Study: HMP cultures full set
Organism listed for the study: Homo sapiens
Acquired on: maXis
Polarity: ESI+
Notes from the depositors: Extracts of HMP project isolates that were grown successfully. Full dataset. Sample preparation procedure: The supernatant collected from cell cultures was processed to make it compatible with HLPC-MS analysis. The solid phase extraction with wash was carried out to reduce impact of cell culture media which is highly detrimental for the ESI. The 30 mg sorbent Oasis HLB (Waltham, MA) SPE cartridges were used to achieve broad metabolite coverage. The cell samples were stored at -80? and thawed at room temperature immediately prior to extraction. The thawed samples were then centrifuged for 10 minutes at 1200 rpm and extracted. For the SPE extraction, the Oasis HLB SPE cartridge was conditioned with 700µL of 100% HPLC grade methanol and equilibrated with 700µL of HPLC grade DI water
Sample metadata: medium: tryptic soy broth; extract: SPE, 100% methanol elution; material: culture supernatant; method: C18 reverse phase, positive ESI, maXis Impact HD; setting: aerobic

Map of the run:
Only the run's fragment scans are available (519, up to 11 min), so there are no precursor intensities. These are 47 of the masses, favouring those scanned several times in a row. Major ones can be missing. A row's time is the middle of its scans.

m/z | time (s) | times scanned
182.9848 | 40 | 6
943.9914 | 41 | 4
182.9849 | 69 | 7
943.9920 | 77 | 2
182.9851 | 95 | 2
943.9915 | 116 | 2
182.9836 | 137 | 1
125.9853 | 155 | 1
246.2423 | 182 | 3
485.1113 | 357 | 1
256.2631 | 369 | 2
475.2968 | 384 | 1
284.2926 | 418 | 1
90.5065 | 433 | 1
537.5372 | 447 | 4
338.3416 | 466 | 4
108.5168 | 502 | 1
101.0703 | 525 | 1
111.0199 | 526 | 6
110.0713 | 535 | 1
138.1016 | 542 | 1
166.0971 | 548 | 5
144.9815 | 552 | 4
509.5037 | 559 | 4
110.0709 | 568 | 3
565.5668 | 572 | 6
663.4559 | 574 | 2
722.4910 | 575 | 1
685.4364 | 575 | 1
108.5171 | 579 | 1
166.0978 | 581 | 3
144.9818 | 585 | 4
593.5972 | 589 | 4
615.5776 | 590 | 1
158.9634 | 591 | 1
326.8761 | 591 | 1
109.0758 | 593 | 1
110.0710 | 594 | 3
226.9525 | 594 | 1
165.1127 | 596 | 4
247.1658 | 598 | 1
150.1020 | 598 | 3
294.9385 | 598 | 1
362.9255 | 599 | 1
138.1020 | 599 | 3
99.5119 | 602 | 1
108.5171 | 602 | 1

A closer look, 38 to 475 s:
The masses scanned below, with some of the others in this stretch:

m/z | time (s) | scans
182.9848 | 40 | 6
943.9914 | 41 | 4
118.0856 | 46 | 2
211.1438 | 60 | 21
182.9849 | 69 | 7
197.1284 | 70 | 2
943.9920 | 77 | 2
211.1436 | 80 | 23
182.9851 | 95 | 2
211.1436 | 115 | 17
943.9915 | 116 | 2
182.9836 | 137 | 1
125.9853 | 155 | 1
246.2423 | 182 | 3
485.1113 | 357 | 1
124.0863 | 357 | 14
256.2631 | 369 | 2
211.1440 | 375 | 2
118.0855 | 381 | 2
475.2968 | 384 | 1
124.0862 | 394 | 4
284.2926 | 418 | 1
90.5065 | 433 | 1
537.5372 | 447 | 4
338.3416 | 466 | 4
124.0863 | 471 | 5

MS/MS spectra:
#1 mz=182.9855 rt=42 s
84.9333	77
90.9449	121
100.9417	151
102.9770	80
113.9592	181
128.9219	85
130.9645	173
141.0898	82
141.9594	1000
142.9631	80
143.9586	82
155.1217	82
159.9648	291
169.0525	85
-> Likely inorganic or metal-containing ion. This scan alone may not settle the call. (p = 0.78)

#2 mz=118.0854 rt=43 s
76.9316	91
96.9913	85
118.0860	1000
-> Tentative composition C5H12NO2+. This scan alone may not settle the call.

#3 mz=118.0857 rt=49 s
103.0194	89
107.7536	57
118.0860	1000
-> Tentative composition C5H12NO2+. This scan alone may not settle the call.

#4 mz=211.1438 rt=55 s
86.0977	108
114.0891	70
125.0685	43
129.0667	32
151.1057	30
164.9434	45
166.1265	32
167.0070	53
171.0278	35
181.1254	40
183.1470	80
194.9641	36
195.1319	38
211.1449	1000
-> Ion C11H19N2O2+, likely [M+H]+ of C11H18N2O2; structure open.

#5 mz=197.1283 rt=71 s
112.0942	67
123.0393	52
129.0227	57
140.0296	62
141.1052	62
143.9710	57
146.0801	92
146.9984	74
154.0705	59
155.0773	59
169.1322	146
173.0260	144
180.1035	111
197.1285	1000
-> Tentative composition C10H17N2O2+.

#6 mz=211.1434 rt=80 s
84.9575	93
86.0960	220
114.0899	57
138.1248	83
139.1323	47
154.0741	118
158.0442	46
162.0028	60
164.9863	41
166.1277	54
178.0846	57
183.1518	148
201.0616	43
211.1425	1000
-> [M+H]+ of C11H18N2O2; a weak lead is Cyclo(proline-leucine), CC(C)CC1NC(=O)C2CCCN2C1=O or something close to it.

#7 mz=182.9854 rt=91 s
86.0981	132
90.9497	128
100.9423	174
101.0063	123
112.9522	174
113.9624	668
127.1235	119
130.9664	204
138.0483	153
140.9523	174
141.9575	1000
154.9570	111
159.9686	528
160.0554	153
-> Likely inorganic or metal-containing ion. This scan alone may not settle the call. (p = 0.78)

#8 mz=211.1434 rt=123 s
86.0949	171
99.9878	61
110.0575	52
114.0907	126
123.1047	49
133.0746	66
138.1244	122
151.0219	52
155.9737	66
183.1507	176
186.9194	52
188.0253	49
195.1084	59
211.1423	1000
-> Ion formula C11H19N2O2+; adduct and structure open.

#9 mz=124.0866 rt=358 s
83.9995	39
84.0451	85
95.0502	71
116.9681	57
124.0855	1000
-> Ion C6H10N3+, likely [M+H]+ of C6H9N3; structure open.

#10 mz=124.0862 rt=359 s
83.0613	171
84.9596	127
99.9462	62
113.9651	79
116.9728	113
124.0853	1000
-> Ion formula C6H10N3+; adduct and structure open. This scan alone may not settle the call.

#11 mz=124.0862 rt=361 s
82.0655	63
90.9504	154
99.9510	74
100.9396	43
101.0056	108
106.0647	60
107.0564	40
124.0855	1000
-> Tentative composition C6H10N3+.

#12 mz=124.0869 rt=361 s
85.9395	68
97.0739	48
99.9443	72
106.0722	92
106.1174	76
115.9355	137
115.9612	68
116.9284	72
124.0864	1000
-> Ion formula C6H10N3+; adduct and structure open. This scan alone may not settle the call.

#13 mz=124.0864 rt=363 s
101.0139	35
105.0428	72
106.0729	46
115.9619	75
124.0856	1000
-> Tentative composition C6H10N3+.

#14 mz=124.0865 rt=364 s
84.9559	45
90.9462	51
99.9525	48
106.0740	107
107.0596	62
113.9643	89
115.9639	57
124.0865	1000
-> Tentative composition C6H10N3+.

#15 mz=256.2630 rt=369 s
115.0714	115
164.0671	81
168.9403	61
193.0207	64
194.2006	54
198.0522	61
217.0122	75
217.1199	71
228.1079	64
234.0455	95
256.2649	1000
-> Tentative composition C16H34NO+.

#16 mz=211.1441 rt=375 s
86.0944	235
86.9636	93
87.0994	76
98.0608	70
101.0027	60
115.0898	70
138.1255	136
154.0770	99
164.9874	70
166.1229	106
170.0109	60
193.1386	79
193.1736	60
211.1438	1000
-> Ion C11H19N2O2+, likely [M+H]+ of C11H18N2O2; structure open.

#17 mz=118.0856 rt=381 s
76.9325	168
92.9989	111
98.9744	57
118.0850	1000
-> Ion formula C5H12NO2+; adduct and structure open. This scan alone may not settle the call.

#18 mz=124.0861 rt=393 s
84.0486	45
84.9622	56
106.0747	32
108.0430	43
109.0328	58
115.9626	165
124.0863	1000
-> Ion formula C6H10N3+; adduct and structure open. This scan alone may not settle the call.

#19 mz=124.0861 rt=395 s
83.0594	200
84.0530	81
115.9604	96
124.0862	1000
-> Ion formula C6H10N3+; adduct and structure open. This scan alone may not settle the call. (p = 0.94).
Fragment ions: 83.0594 C4H7N2+ (C2H3N lost); 124.0862 C6H10N3+ (precursor)

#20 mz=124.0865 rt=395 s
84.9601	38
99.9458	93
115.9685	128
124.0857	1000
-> Ion formula C6H10N3+; adduct and structure open. This scan alone may not settle the call.

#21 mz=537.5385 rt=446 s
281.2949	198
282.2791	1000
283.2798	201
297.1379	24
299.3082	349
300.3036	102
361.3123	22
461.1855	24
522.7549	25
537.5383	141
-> [M+H]+ of C34H68N2O2; a weak lead is N-[2-(hexadecanoylamino)ethyl]hexadecanamide, CCCCCCCCCCCCCCCC(=O)NCCNC(=O)CCCCCCCCCCCCCCC or something close to it. (p = 0.61). Likely class: Fatty Acyls. This scan alone may not settle the call.
Fragment ions: 281.2949 C18H37N2+; 282.2791 C18H36NO+; 537.5383 C34H69N2O2+ (precursor)

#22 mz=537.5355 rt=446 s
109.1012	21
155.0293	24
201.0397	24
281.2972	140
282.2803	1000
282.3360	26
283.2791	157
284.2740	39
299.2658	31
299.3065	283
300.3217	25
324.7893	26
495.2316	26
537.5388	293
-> [M+H]+ of C34H68N2O2; a weak lead is N-[2-(hexadecanoylamino)ethyl]hexadecanamide, CCCCCCCCCCCCCCCC(=O)NCCNC(=O)CCCCCCCCCCCCCCC or something close to it. (p = 0.63). Likely class: Fatty Acyls. This scan alone may not settle the call.
Fragment ions: 282.2803 C18H36NO+; 299.3065 C18H39N2O+; 537.5388 C34H69N2O2+ (precursor)

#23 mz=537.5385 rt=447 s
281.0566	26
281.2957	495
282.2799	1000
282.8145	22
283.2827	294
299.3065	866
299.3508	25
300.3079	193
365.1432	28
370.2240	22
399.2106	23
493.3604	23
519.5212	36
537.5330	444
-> [M+H]+ of C34H68N2O2; a weak lead is N-[2-(hexadecanoylamino)ethyl]hexadecanamide, CCCCCCCCCCCCCCCC(=O)NCCNC(=O)CCCCCCCCCCCCCCC or something close to it. (p = 0.63). Likely class: Fatty Acyls. This scan alone may not settle the call.
Fragment ions: 281.2957 C18H37N2+; 282.2799 C18H36NO+; 299.3065 C18H39N2O+; 537.5330 C34H69N2O2+ (precursor)

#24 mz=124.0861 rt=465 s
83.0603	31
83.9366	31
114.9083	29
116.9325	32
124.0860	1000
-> Ion formula C6H10N3+; adduct and structure open. This scan alone may not settle the call.

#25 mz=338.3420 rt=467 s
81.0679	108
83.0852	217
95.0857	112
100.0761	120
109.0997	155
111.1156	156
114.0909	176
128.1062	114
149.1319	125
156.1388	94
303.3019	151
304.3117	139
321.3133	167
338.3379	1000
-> A weak lead: FA 22:1 amide, C22H43NO, [M+H]+. (p = 0.56).
Fragment ions: 83.0852 C6H11+; 95.0857 C7H11+; 100.0761 C5H10NO+; 109.0997 C8H13+; 111.1156 C8H15+; 114.0909 C6H12NO+; 128.1062 C7H14NO+; 149.1319 C11H17+; 156.1388 C9H18NO+; 303.3019 C22H39+ (H2O + NH3 lost); 321.3133 C22H41O+ (NH3 lost); 338.3379 C22H44NO+ (precursor)

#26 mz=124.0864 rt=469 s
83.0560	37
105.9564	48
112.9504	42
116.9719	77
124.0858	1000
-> Ion formula C6H10N3+; adduct and structure open. This scan alone may not settle the call.

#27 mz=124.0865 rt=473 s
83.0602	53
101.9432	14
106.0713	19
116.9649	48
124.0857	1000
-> Ion formula C6H10N3+; adduct and structure open.

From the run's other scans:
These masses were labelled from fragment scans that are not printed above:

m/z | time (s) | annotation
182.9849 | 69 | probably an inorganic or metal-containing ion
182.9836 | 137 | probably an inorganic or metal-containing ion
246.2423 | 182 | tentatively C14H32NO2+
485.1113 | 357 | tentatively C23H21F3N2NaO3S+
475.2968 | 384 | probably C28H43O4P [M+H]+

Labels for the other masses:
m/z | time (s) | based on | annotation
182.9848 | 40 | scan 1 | probably an inorganic or metal-containing ion
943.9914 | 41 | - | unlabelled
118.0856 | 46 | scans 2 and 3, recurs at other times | tentatively C5H12NO2+ (perhaps background, or a peak's tail)
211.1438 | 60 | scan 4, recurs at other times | probably C11H18N2O2 [M+H]+ (perhaps background, or a peak's tail)
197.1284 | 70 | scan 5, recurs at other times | tentatively C10H17N2O2+ (perhaps background, or a peak's tail)
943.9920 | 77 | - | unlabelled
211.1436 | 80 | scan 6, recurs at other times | tentatively Cyclo(proline-leucine) or an isomer, C11H18N2O2 [M+H]+ (perhaps background, or a peak's tail)
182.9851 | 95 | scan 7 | probably an inorganic or metal-containing ion
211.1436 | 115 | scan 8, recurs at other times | probably C11H19N2O2+ (perhaps background, or a peak's tail)
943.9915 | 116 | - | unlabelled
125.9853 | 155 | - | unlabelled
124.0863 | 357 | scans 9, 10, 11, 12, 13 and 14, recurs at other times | probably C6H9N3 [M+H]+ (perhaps background, or a peak's tail)
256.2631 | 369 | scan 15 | tentatively C16H34NO+
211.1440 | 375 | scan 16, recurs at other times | probably C11H18N2O2 [M+H]+ (perhaps background, or a peak's tail)
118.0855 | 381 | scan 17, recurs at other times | probably C5H12NO2+ (perhaps background, or a peak's tail)
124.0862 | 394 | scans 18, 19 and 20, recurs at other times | probably C6H10N3+ (perhaps background, or a peak's tail)
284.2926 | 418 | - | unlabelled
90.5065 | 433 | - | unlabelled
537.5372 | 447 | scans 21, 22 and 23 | tentatively N-[2-(hexadecanoylamino)ethyl]hexadecanamide or an isomer, C34H68N2O2 [M+H]+, usually a lab contaminant
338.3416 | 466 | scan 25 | tentatively FA 22:1 amide, C22H43NO [M+H]+, usually a lab contaminant
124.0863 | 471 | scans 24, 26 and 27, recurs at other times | probably C6H10N3+ (perhaps background, or a peak's tail)